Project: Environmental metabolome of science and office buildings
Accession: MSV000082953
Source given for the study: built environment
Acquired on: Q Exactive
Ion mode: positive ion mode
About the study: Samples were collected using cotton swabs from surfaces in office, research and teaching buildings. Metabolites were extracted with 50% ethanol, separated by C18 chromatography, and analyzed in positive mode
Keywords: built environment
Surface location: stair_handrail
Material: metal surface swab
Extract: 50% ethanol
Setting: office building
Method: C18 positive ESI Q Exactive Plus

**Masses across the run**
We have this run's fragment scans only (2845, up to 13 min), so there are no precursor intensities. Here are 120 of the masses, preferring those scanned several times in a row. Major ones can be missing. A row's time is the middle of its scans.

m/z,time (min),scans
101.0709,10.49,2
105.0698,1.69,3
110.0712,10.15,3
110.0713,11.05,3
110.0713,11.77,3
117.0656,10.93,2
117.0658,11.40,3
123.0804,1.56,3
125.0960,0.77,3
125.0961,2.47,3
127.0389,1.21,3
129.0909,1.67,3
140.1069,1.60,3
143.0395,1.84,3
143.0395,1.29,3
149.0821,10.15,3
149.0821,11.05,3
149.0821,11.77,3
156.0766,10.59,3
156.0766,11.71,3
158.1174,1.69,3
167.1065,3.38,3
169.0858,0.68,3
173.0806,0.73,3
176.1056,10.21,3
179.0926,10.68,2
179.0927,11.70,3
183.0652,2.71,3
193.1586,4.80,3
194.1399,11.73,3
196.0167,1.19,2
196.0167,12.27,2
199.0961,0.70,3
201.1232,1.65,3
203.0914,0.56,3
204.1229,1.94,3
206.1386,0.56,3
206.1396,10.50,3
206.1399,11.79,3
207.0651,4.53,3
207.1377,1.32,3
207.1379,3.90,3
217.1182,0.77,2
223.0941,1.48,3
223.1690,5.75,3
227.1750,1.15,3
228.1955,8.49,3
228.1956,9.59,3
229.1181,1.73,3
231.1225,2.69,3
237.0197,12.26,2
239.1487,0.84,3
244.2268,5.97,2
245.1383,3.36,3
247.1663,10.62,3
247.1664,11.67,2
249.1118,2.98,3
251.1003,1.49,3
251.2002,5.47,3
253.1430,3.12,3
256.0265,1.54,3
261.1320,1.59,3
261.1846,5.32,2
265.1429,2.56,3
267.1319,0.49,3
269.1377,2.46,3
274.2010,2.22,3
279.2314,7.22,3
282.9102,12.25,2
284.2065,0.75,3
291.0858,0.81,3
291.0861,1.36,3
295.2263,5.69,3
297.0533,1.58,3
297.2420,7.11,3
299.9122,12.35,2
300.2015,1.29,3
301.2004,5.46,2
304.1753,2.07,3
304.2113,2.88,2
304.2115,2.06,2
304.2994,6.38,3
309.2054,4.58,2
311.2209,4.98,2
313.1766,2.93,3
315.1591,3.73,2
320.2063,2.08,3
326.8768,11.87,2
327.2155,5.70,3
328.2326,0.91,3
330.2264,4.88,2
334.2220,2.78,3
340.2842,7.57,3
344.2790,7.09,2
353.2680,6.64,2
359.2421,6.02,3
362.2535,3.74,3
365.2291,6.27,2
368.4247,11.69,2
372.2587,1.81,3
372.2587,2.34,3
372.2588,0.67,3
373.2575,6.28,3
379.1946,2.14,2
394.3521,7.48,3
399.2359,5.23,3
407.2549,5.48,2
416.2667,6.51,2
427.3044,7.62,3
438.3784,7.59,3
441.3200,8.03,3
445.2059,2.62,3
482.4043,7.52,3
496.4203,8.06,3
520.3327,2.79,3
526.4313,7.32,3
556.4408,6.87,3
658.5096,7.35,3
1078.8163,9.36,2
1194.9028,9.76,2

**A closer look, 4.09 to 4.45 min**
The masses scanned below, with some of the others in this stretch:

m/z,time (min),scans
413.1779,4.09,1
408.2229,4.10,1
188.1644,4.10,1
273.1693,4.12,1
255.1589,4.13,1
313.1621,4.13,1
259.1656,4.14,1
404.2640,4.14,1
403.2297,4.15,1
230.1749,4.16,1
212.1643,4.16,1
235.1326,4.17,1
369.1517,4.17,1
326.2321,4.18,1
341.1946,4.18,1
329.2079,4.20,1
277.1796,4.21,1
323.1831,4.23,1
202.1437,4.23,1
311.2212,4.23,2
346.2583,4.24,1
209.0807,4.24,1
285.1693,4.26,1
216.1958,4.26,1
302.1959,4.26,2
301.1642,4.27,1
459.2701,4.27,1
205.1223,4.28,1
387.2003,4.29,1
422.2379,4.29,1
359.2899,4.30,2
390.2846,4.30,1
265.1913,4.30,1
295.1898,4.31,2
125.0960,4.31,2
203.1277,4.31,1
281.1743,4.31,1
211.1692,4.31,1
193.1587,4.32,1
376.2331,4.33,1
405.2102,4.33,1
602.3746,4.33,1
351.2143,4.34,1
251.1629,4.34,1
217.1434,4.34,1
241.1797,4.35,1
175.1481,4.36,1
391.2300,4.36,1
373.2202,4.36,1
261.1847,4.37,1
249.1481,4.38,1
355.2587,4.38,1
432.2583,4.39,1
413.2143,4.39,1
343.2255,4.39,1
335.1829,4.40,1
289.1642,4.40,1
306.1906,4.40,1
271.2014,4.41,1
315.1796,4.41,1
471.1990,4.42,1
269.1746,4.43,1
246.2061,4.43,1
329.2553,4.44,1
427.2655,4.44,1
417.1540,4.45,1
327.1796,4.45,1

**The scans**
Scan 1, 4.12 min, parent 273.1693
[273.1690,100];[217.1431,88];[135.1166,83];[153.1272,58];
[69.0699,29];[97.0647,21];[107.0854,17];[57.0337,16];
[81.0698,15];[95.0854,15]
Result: Likely formula C14H24O5 ([M+H]+, ion C14H25O5+). Estimated probability 0.87.
Peak assignments:
273.1690 C14H25O5+ (precursor)
217.1431 C11H21O4+ (loss of C3H4O)
153.1272 C10H17O+ (loss of C4H8O4)
135.1166 C10H15+ (loss of C4H10O5)
107.0854 C8H11+ (loss of C6H14O5)
97.0647 C6H9O+ (loss of C8H16O4)
95.0854 C7H11+ (loss of C7H14O5)
81.0698 C6H9+ (loss of C8H16O5)
69.0699 C5H9+
57.0337 C3H5O+

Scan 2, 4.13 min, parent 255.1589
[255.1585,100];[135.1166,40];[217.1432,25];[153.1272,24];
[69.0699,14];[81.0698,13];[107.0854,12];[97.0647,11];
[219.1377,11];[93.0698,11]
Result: Appears at about the same time as scan 1, and the two masses fit one molecule, C14H24O5, as [M+H]+ there and [M+H-H2O]+ here. The ion is then C14H23O4+.
Peak assignments:
255.1585 C14H23O4+ (precursor)
219.1377 C14H19O2+ (loss of 2 H2O)
217.1432 C11H21O4+ (loss of C3H2)
153.1272 C10H17O+ (loss of C4H6O3)
135.1166 C10H15+ (loss of C4H8O4)
107.0854 C8H11+ (loss of C6H12O4)
97.0647 C6H9O+ (loss of C8H14O3)
93.0698 C7H9+ (loss of C7H14O4)
81.0698 C6H9+ (loss of C8H14O4)
69.0699 C5H9+ (loss of C9H14O4)

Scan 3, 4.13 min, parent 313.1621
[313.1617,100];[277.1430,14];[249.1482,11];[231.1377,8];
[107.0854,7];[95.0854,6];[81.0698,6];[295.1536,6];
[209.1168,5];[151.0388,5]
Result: Tentative composition C14H26NaO6+. This ion alone may not settle the call. Estimated probability 0.67.
Peak assignments:
313.1617 C14H26NaO6+ (precursor)
209.1168 C12H17O3+
151.0388 C8H7O3+
107.0854 C8H11+
95.0854 C7H11+
81.0698 C6H9+

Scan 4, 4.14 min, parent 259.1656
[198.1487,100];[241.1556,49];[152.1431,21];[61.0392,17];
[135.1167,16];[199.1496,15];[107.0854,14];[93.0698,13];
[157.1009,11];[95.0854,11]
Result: Likely formula C12H22N2O4 ([M+H]+, ion C12H23N2O4+). Estimated probability 0.91.
Chance of each structure for C12H22N2O4 [M+H]+:
NC(=O)NC(=O)CCCCCCCCCC(=O)O (in silico), p=18%
not listed, p=82%
Peak assignments:
198.1487 C11H20NO2+ (loss of CH3NO2)
152.1431 C10H18N+ (loss of C2H5NO4)
135.1167 C10H15+ (loss of C2H8N2O4)
107.0854 C8H11+ (loss of C4H12N2O4)
95.0854 C7H11+ (loss of C5H12N2O4)
93.0698 C7H9+ (loss of C5H14N2O4)

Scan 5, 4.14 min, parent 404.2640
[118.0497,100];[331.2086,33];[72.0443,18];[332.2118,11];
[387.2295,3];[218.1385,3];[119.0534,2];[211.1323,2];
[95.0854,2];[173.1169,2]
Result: Fragments with one fitting formula: 118.0497 C4H8NO3+, 72.0443 C3H6NO+. No formula scored well. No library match.

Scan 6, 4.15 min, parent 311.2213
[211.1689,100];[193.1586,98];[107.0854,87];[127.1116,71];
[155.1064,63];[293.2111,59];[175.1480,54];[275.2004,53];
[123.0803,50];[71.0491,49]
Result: Composition C18H31O4+; not identified further. Estimated probability 1.00.
Peak assignments:
293.2111 C18H29O3+ (loss of H2O)
275.2004 C18H27O2+ (loss of 2 H2O)
211.1689 C13H23O2+ (loss of C5H8O2)
193.1586 C13H21O+ (loss of C5H10O3)
175.1480 C13H19+ (loss of C5H12O4)
155.1064 C9H15O2+ (loss of C9H16O2)
127.1116 C8H15O+ (loss of C10H16O3)
123.0803 C8H11O+ (loss of C10H20O3)
107.0854 C8H11+
71.0491 C4H7O+

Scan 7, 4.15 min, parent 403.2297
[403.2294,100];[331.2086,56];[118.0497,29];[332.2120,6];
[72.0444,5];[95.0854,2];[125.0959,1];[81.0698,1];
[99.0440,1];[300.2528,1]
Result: Likely formula C18H36O8 ([M+Na]+, ion C18H36NaO8+). Estimated probability 0.93. Class: Carboxylic acids and derivatives.
Peak assignments:
403.2294 C18H36NaO8+ (precursor)
331.2086 C15H32NaO6+ (loss of C3H4O2)

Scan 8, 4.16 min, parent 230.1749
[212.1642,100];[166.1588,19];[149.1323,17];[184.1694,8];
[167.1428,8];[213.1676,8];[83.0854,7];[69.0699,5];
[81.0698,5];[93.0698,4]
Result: Likely formula C12H23NO3 ([M+H]+, ion C12H24NO3+). Estimated probability 0.98. Class: Fatty Acyls.
Chance of each structure for C12H23NO3 [M+H]+:
12-amino-12-oxododecanoic acid, NC(=O)CCCCCCCCCCC(=O)O (in silico), p=21%
not listed, p=79%
Peak assignments:
212.1642 C12H22NO2+ (loss of H2O)
184.1694 C11H22NO+ (loss of CH2O2)
167.1428 C11H19O+ (loss of CH5NO2)
166.1588 C11H20N+ (loss of CH2O2 + H2O)
149.1323 C11H17+
93.0698 C7H9+
83.0854 C6H11+ (loss of C6H13NO3)
81.0698 C6H9+ (loss of C6H15NO3)
69.0699 C5H9+ (loss of C7H15NO3)

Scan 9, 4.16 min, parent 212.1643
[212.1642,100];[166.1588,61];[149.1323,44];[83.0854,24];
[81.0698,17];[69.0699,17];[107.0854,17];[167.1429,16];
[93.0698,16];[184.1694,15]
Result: Elutes with scan 8, and together they fit one molecule, C12H23NO3, as [M+H]+ there and [M+H-H2O]+ here. So this ion is probably C12H22NO2+.
Peak assignments:
212.1642 C12H22NO2+ (precursor)
167.1429 C11H19O+ (loss of CH3NO)
166.1588 C11H20N+ (loss of CH2O2)
149.1323 C11H17+ (loss of CH5NO2)
107.0854 C8H11+ (loss of C4H11NO2)
93.0698 C7H9+ (loss of C5H13NO2)
83.0854 C6H11+ (loss of C6H11NO2)
81.0698 C6H9+ (loss of C6H13NO2)
69.0699 C5H9+ (loss of C7H13NO2)

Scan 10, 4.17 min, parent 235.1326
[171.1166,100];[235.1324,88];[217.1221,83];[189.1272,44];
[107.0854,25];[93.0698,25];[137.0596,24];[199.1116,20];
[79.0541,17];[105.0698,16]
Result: Level 3: related to the [M+H]+ ion of parthenolide, C=C1C(=O)OC2C1CCC(C)=CCCC1(C)OC21, with -CH2 (-14.0157 Da). Formula C14H18O3, [M+H]+. Probably one CH2 fewer (demethylated form or lower homolog); the site is not known. The link is tentative.
Peak assignments:
235.1324 C14H19O3+ (precursor)
217.1221 C14H17O2+ (loss of H2O)
199.1116 C14H15O+ (loss of 2 H2O)
189.1272 C13H17O+ (loss of CH2O2)
171.1166 C13H15+ (loss of CH2O2 + H2O)
137.0596 C8H9O2+ (loss of C6H10O)
107.0854 C8H11+ (loss of C6H8O3)
105.0698 C8H9+ (loss of C6H10O3)
93.0698 C7H9+ (loss of C7H10O3)
79.0541 C6H7+ (loss of C8H12O3)

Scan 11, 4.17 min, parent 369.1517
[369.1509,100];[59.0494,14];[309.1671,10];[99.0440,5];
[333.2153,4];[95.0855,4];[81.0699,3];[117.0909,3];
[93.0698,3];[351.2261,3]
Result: Fragments with one fitting formula: 117.0909 C6H13O2+, 99.0440 C5H7O2+, 95.0855 C7H11+, 93.0698 C7H9+, 81.0699 C6H9+, 59.0494 C3H7O+. No formula scored well. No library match.

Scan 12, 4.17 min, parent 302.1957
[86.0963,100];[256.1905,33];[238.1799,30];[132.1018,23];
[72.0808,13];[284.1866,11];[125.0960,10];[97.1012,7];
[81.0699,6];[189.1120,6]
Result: Likely formula C15H27NO5 ([M+H]+, ion C15H28NO5+). Estimated probability 0.98. Class: Carboxylic acids and derivatives.
Chance of each structure for C15H27NO5 [M+H]+:
9-[[(1S)-1-carboxy-3-methylbutyl]amino]-9-oxononanoic acid, CC(C)CC(NC(=O)CCCCCCCC(=O)O)C(=O)O (in silico), p=12%
CCC(C)C(NC(=O)CCCCCCCC(=O)O)C(=O)O (in silico), p=3%
not listed, p=85%
Peak assignments:
256.1905 C14H26NO3+ (loss of CH2O2)
238.1799 C14H24NO2+ (loss of CH2O2 + H2O)
189.1120 C9H17O4+ (loss of C6H11NO)
132.1018 C6H14NO2+ (loss of C9H14O3)
125.0960 C8H13O+ (loss of C7H15NO4)
97.1012 C7H13+
86.0963 C5H12N+
81.0699 C6H9+
72.0808 C4H10N+

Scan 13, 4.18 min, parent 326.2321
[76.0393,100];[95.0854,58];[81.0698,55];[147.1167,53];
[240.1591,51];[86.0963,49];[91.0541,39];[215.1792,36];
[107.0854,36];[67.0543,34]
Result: A weak lead: FA 16:2;O amide of glycine, C18H31NO4, [M+H]+. Estimated probability 0.68.
Peak assignments:
240.1591 C13H22NO3+ (loss of C5H10O)
215.1792 C16H23+
147.1167 C11H15+ (loss of C7H17NO4)
107.0854 C8H11+
95.0854 C7H11+
91.0541 C7H7+
86.0963 C5H12N+
81.0698 C6H9+
76.0393 C2H6NO2+
67.0543 C5H7+

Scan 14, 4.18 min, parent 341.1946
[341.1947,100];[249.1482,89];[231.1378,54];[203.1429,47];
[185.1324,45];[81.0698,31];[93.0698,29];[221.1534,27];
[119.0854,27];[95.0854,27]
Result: Tentative composition C18H29O6+. A better scan would help confirm this. Estimated probability 0.79.
Peak assignments:
341.1947 C18H29O6+ (precursor)
249.1482 C15H21O3+ (loss of C3H8O3)
231.1378 C15H19O2+
221.1534 C14H21O2+ (loss of C4H8O4)
203.1429 C14H19O+ (loss of C4H10O5)
185.1324 C14H17+
119.0854 C9H11+
95.0854 C7H11+
93.0698 C7H9+
81.0698 C6H9+

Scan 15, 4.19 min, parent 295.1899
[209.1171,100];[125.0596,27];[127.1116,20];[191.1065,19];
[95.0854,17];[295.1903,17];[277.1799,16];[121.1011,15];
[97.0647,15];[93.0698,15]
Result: Likely formula C17H26O4 ([M+H]+, ion C17H27O4+). Estimated probability 0.88.
Peak assignments:
295.1903 C17H27O4+ (precursor)
277.1799 C17H25O3+ (loss of H2O)
209.1171 C12H17O3+ (loss of C5H10O)
191.1065 C12H15O2+ (loss of C5H12O2)
127.1116 C8H15O+ (loss of C9H12O3)
125.0596 C7H9O2+ (loss of C10H18O2)
121.1011 C9H13+ (loss of C8H14O4)
97.0647 C6H9O+ (loss of C11H18O3)
95.0854 C7H11+
93.0698 C7H9+

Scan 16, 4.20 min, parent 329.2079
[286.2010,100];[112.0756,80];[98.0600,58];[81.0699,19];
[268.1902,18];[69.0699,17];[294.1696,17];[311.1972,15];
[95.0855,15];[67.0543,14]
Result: Precursor loses H2O to 311.1972. Tentative formulas, best first: C16H29N2O5+ 0.59. If right, neutral C16H28N2O5, [M+H]+. If C16H29N2O5+: assigned ions: 311.1972 C16H27N2O4+, 294.1696 C16H24NO4+, 286.2010 C15H28NO4+, 268.1902 C15H26NO3+, 112.0756 C6H10NO+, 98.0600 C5H8NO+, 95.0855 C7H11+, 81.0699 C6H9+, 69.0699 C5H9+, 67.0543 C5H7+. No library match.

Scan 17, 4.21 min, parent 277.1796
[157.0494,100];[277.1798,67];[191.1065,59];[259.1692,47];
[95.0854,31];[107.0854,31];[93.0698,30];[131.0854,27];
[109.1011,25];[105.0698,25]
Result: Composition C17H25O3+; not identified further. Estimated probability 1.00.
Peak assignments:
277.1798 C17H25O3+ (precursor)
259.1692 C17H23O2+ (loss of H2O)
191.1065 C12H15O2+ (loss of C5H10O)
131.0854 C10H11+ (loss of C7H14O3)
109.1011 C8H13+ (loss of C9H12O3)
107.0854 C8H11+ (loss of C9H14O3)
105.0698 C8H9+ (loss of C9H16O3)
95.0854 C7H11+ (loss of C10H14O3)
93.0698 C7H9+ (loss of C10H16O3)

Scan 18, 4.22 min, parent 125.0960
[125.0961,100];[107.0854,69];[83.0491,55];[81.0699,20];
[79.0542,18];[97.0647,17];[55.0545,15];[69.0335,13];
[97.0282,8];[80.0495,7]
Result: Composition C8H13O+; not identified further. Estimated probability 1.00.
Peak assignments:
125.0961 C8H13O+ (precursor)
107.0854 C8H11+ (loss of H2O)
97.0647 C6H9O+ (loss of C2H4)
83.0491 C5H7O+ (loss of C3H6)
81.0699 C6H9+ (loss of C2H4O)
79.0542 C6H7+ (loss of C2H6O)
69.0335 C4H5O+ (loss of C4H8)
55.0545 C4H7+ (loss of C4H6O)

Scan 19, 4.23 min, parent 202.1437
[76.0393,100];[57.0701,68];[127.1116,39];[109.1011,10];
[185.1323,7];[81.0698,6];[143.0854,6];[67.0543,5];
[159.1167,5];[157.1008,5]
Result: Likely formula C10H19NO3 ([M+H]+, ion C10H20NO3+). Estimated probability 1.00.
Chance of each structure for C10H19NO3 [M+H]+:
Capryloylglycine, CCCCCCCC(=O)NCC(=O)O, p=49%
not listed, p=51%
Peak assignments:
127.1116 C8H15O+ (loss of C2H5NO2)
109.1011 C8H13+ (loss of C2H7NO3)
81.0698 C6H9+ (loss of C4H11NO3)
76.0393 C2H6NO2+ (loss of C8H14O)
67.0543 C5H7+ (loss of C5H13NO3)
57.0701 C4H9+ (loss of C6H11NO3)

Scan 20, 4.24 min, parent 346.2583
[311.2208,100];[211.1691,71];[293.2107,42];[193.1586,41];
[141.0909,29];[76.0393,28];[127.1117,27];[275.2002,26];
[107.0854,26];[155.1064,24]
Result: Composition C18H36NO5+; not identified further. Estimated probability 0.96.
Peak assignments:
311.2208 C18H31O4+ (loss of H2O + NH3)
293.2107 C18H29O3+ (loss of 2 H2O + NH3)
275.2002 C18H27O2+
211.1691 C13H23O2+ (loss of C5H13NO3)
155.1064 C9H15O2+ (loss of C9H21NO3)
141.0909 C8H13O2+
127.1117 C8H15O+
107.0854 C8H11+

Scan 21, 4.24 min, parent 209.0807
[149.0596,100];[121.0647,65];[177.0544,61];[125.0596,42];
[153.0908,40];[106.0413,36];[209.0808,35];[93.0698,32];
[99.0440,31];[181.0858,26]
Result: Composition C11H13O4+; not identified further. Estimated probability 1.00.
Peak assignments:
209.0808 C11H13O4+ (precursor)
181.0858 C10H13O3+ (loss of CO)
177.0544 C10H9O3+ (loss of CH4O)
153.0908 C9H13O2+ (loss of C2O2)
149.0596 C9H9O2+ (loss of C2H4O2)
125.0596 C7H9O2+ (loss of C4H4O2)
121.0647 C8H9O+ (loss of C3H4O3)
106.0413 C7H6O+•
99.0440 C5H7O2+ (loss of C6H6O2)
93.0698 C7H9+ (loss of C4H4O4)

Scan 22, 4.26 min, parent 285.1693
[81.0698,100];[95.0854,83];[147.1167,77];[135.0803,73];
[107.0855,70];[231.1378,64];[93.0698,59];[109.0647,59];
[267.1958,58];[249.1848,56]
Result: Likely formula C15H24O5 ([M+H]+, ion C15H25O5+). Estimated probability 0.92.
Peak assignments:
231.1378 C15H19O2+ (loss of 3 H2O)
147.1167 C11H15+ (loss of C4H10O5)
135.0803 C9H11O+ (loss of C6H14O4)
109.0647 C7H9O+ (loss of C8H16O4)
107.0855 C8H11+ (loss of C7H14O5)
95.0854 C7H11+ (loss of C8H14O5)
93.0698 C7H9+ (loss of C8H16O5)
81.0698 C6H9+

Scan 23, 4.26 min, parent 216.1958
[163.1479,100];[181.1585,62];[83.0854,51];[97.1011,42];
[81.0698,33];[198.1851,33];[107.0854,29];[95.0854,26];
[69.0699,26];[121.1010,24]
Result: Composition C12H26NO2+; not identified further. Estimated probability 1.00.
Peak assignments:
198.1851 C12H24NO+ (loss of H2O)
181.1585 C12H21O+ (loss of H2O + NH3)
163.1479 C12H19+ (loss of 2 H2O + NH3)
121.1010 C9H13+
107.0854 C8H11+
97.1011 C7H13+ (loss of C5H13NO2)
95.0854 C7H11+
83.0854 C6H11+ (loss of C6H15NO2)
81.0698 C6H9+
69.0699 C5H9+ (loss of C7H17NO2)

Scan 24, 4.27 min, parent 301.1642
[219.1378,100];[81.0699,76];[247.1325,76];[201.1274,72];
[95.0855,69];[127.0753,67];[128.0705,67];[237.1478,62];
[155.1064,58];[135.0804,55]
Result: Likely formula C15H24O6 ([M+H]+, ion C15H25O6+). Estimated probability 0.80.
Peak assignments:
247.1325 C15H19O3+ (loss of 3 H2O)
237.1478 C14H21O3+ (loss of CH2O2 + H2O)
219.1378 C14H19O2+
201.1274 C14H17O+
155.1064 C9H15O2+ (loss of C6H10O4)
135.0804 C9H11O+ (loss of C6H14O5)
127.0753 C7H11O2+ (loss of C8H14O4)
95.0855 C7H11+
81.0699 C6H9+

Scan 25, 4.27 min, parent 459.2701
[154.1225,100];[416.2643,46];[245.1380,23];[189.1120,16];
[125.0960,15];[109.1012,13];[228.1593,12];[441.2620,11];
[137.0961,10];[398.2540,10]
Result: Likely formula C22H38N2O8 ([M+H]+, ion C22H39N2O8+). Estimated probability 0.92.
Peak assignments:
416.2643 C21H38NO7+ (loss of HNCO)
398.2540 C21H36NO6+ (loss of CH3NO2)
245.1380 C12H21O5+
228.1593 C12H22NO3+
189.1120 C9H17O4+
154.1225 C9H16NO+
137.0961 C9H13O+
125.0960 C8H13O+
109.1012 C8H13+

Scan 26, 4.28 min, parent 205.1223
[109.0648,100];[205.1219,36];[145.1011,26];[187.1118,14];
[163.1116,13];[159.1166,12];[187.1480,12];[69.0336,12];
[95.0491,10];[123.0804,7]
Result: Composition C13H17O2+; not identified further. Estimated probability 1.00.
Peak assignments:
205.1219 C13H17O2+ (precursor)
187.1118 C13H15O+ (loss of H2O)
163.1116 C11H15O+ (loss of C2H2O)
159.1166 C12H15+ (loss of CH2O2)
145.1011 C11H13+ (loss of C2H4O2)
123.0804 C8H11O+ (loss of C5H6O)
109.0648 C7H9O+ (loss of C6H8O)
95.0491 C6H7O+ (loss of C7H10O)
69.0336 C4H5O+ (loss of C9H12O)

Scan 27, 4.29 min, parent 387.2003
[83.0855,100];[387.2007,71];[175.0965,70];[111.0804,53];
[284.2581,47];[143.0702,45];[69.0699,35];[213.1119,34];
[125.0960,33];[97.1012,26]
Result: Tentative composition C19H31O8+. Estimated probability 0.88.
Peak assignments:
387.2007 C19H31O8+ (precursor)
213.1119 C11H17O4+ (loss of C8H14O4)
175.0965 C8H15O4+
143.0702 C7H11O3+
125.0960 C8H13O+
111.0804 C7H11O+
97.1012 C7H13+
83.0855 C6H11+
69.0699 C5H9+

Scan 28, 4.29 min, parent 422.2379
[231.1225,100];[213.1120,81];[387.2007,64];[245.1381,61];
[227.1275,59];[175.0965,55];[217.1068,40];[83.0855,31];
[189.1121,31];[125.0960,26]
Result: Tentative composition C19H36NO9+.
Peak assignments:
387.2007 C19H31O8+ (loss of H2O + NH3)
245.1381 C12H21O5+ (loss of C7H15NO4)
231.1225 C11H19O5+ (loss of C8H17NO4)
227.1275 C12H19O4+ (loss of C7H17NO5)
217.1068 C10H17O5+
213.1120 C11H17O4+
189.1121 C9H17O4+
175.0965 C8H15O4+
125.0960 C8H13O+
83.0855 C6H11+

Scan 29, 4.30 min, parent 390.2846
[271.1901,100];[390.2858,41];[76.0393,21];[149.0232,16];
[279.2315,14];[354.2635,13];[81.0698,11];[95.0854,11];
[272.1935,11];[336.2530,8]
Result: Tentative composition C20H40NO6+. A better scan would help confirm this. Estimated probability 0.71.
Peak assignments:
390.2858 C20H40NO6+ (precursor)
354.2635 C20H36NO4+ (loss of 2 H2O)
336.2530 C20H34NO3+ (loss of 3 H2O)
279.2315 C18H31O2+
271.1901 C15H27O4+ (loss of C5H13NO2)
149.0232 C8H5O3+
95.0854 C7H11+
81.0698 C6H9+
76.0393 C2H6NO2+

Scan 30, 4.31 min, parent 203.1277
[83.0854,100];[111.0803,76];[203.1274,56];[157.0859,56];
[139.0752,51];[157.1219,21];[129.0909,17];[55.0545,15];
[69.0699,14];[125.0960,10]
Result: Composition C10H19O4+; not identified further. Estimated probability 1.00. Class: Fatty Acyls.
Peak assignments:
203.1274 C10H19O4+ (precursor)
157.1219 C9H17O2+ (loss of CH2O2)
157.0859 C8H13O3+ (loss of C2H6O)
139.0752 C8H11O2+
129.0909 C7H13O2+ (loss of C3H6O2)
125.0960 C8H13O+ (loss of C2H6O3)
111.0803 C7H11O+ (loss of C3H8O3)
83.0854 C6H11+ (loss of C4H8O4)
69.0699 C5H9+ (loss of C5H10O4)
55.0545 C4H7+ (loss of C6H12O4)

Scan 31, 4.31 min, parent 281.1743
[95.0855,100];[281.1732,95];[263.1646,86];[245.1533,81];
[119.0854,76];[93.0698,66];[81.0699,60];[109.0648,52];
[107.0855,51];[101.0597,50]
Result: Composition C16H25O4+; not identified further. Estimated probability 1.00.
Chance of each structure for C16H24O4 [M+H]+:
CC1CCCC=CC2CC(O)CC2C(O)C=CC(=O)O1, p=18%
not listed, p=82%
Peak assignments:
281.1732 C16H25O4+ (precursor)
263.1646 C16H23O3+ (loss of H2O)
245.1533 C16H21O2+ (loss of 2 H2O)
119.0854 C9H11+ (loss of C7H14O4)
109.0648 C7H9O+ (loss of C9H16O3)
107.0855 C8H11+ (loss of C8H14O4)
101.0597 C5H9O2+ (loss of C11H16O2)
95.0855 C7H11+ (loss of C9H14O4)
93.0698 C7H9+ (loss of C9H16O4)
81.0699 C6H9+

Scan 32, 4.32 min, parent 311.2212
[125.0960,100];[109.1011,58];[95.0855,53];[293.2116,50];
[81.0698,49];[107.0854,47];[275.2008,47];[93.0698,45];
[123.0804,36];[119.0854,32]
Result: Composition C18H31O4+; not identified further. Estimated probability 1.00.
Peak assignments:
293.2116 C18H29O3+ (loss of H2O)
275.2008 C18H27O2+ (loss of 2 H2O)
125.0960 C8H13O+ (loss of C10H18O3)
123.0804 C8H11O+ (loss of C10H20O3)
119.0854 C9H11+ (loss of C9H20O4)
109.1011 C8H13+
107.0854 C8H11+
95.0855 C7H11+
93.0698 C7H9+
81.0698 C6H9+

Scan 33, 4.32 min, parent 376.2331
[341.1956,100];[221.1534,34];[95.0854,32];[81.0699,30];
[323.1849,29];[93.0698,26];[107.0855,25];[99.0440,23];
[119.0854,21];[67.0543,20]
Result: Tentative composition C18H34NO7+. A better scan would help confirm this. Estimated probability 0.52.
Peak assignments:
341.1956 C18H29O6+ (loss of H2O + NH3)
323.1849 C18H27O5+ (loss of 2 H2O + NH3)
119.0854 C9H11+
107.0855 C8H11+
99.0440 C5H7O2+
95.0854 C7H11+
93.0698 C7H9+
81.0699 C6H9+
67.0543 C5H7+

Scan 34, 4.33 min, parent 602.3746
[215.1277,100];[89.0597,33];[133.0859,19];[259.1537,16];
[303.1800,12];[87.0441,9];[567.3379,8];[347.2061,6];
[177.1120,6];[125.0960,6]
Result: Likely formula C27H52O13 ([M+NH4]+, ion C27H56NO13+). Estimated probability 0.97.
Chance of each structure for C27H52O13 [M+NH4]+:
O=C(O)CCCCCCCC(=O)OCCOCCOCCOCCOCCOCCOCCOCCOCCO (in silico), p=15%
O=C(CCCCCCCC(=O)OCCOCCOCCOCCOCCO)OCCOCCOCCOCCO (in silico), p=7%
not listed, p=78%
Peak assignments:
567.3379 C27H51O12+ (loss of H2O + NH3)
303.1800 C15H27O6+
259.1537 C13H23O5+
215.1277 C11H19O4+
177.1120 C8H17O4+
133.0859 C6H13O3+
125.0960 C8H13O+
89.0597 C4H9O2+
87.0441 C4H7O2+

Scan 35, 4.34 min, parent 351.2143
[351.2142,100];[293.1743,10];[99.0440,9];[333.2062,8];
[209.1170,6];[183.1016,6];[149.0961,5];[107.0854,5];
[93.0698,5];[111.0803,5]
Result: Composition C20H31O5+; not identified further. Estimated probability 1.00.
Peak assignments:
351.2142 C20H31O5+ (precursor)
333.2062 C20H29O4+ (loss of H2O)
293.1743 C17H25O4+ (loss of C3H6O)
209.1170 C12H17O3+ (loss of C8H14O2)
183.1016 C10H15O3+ (loss of C10H16O2)
149.0961 C10H13O+
111.0803 C7H11O+
107.0854 C8H11+
99.0440 C5H7O2+
93.0698 C7H9+

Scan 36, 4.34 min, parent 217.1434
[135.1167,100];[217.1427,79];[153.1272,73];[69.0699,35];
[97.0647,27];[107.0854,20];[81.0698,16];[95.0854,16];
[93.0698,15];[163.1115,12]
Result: Composition C11H21O4+; not identified further. Estimated probability 1.00.
Peak assignments:
217.1427 C11H21O4+ (precursor)
163.1115 C11H15O+ (loss of 3 H2O)
153.1272 C10H17O+ (loss of CH2O2 + H2O)
135.1167 C10H15+
107.0854 C8H11+
97.0647 C6H9O+ (loss of C5H12O3)
95.0854 C7H11+ (loss of C4H10O4)
93.0698 C7H9+
81.0698 C6H9+ (loss of C5H12O4)
69.0699 C5H9+ (loss of C6H12O4)

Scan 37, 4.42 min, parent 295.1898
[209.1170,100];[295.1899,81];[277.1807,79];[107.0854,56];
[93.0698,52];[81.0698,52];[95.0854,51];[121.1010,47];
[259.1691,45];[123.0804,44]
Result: Composition C17H27O4+; not identified further. Estimated probability 1.00.
Peak assignments:
295.1899 C17H27O4+ (precursor)
259.1691 C17H23O2+ (loss of 2 H2O)
209.1170 C12H17O3+ (loss of C5H10O)
123.0804 C8H11O+ (loss of C9H16O3)
121.1010 C9H13+ (loss of C8H14O4)
107.0854 C8H11+ (loss of C9H16O4)
95.0854 C7H11+
93.0698 C7H9+
81.0698 C6H9+

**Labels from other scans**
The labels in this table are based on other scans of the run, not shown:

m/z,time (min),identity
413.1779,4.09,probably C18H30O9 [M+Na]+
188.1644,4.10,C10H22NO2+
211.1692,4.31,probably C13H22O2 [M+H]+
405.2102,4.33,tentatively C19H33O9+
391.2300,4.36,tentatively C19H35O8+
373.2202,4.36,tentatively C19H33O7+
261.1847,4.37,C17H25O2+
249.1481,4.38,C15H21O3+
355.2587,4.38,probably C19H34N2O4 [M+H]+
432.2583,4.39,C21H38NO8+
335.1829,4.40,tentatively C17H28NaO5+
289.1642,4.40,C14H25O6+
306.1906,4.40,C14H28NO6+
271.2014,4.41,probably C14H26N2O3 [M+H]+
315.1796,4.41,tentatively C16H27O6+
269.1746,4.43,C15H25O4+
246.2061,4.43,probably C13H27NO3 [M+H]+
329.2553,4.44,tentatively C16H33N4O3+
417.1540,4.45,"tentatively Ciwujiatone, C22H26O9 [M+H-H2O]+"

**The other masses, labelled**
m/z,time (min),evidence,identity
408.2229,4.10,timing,probably [M+NH4]+ of the molecule that gives 413.1779 (C18H30O9)
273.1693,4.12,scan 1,probably C14H24O5 [M+H]+
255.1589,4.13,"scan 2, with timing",probably [M+H-H2O]+ of the molecule that gives 273.1693 (C14H24O5)
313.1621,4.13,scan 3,tentatively C14H26NaO6+
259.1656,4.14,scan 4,probably C12H22N2O4 [M+H]+
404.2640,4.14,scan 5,unknown
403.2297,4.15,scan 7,probably C18H36O8 [M+Na]+
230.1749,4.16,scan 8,probably C12H23NO3 [M+H]+
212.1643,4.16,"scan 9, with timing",probably [M+H-H2O]+ of the molecule that gives 230.1749 (C12H23NO3)
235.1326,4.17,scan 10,probably C14H18O3 [M+H]+
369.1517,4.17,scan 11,unknown
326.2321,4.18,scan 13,"tentatively FA 16:2;O amide of glycine, C18H31NO4 [M+H]+"
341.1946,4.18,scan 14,tentatively C18H29O6+
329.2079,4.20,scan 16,unknown
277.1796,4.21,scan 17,C17H25O3+
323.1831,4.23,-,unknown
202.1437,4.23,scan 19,probably C10H19NO3 [M+H]+
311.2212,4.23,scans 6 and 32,C18H31O4+
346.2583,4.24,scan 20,C18H36NO5+
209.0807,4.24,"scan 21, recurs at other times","C11H13O4+ (perhaps background, or a peak's tail)"
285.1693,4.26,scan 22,probably C15H24O5 [M+H]+
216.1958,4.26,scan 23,C12H26NO2+
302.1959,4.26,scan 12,probably C15H27NO5 [M+H]+
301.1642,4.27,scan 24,probably C15H24O6 [M+H]+
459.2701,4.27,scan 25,probably C22H38N2O8 [M+H]+
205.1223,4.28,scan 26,C13H17O2+
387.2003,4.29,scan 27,tentatively C19H31O8+
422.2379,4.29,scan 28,tentatively C19H36NO9+
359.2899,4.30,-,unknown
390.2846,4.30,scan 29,tentatively C20H40NO6+
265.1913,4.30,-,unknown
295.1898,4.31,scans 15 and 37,probably C17H26O4 [M+H]+
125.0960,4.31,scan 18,C8H13O+
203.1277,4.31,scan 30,C10H19O4+
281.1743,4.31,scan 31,C16H25O4+
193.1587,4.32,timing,probably [M+H-H2O]+ of the molecule that gives 211.1692 (C13H22O2)
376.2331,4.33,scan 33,tentatively C18H34NO7+
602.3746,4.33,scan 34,probably C27H52O13 [M+NH4]+
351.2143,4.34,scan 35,C20H31O5+
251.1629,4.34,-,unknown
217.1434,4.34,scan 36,C11H21O4+
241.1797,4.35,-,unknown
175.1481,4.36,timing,probably [M+H-2H2O]+ of the molecule that gives 211.1692 (C13H22O2)
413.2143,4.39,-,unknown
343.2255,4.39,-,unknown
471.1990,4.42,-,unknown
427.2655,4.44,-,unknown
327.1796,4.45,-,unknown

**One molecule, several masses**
- At 4.09 min, 2 masses probably come from one molecule, C18H30O9: 413.1779 [M+Na]+ and 408.2229 [M+NH4]+.
- At 4.12 min, 2 masses probably come from one molecule, C14H24O5: 273.1693 [M+H]+ and 255.1589 [M+H-H2O]+.
- At 4.16 min, 2 masses probably come from one molecule, C12H23NO3: 230.1749 [M+H]+ and 212.1643 [M+H-H2O]+.
- At 4.31 min, 3 masses probably come from one molecule, C13H22O2: 211.1692 [M+H]+, 193.1587 [M+H-H2O]+ and 175.1481 [M+H-2H2O]+.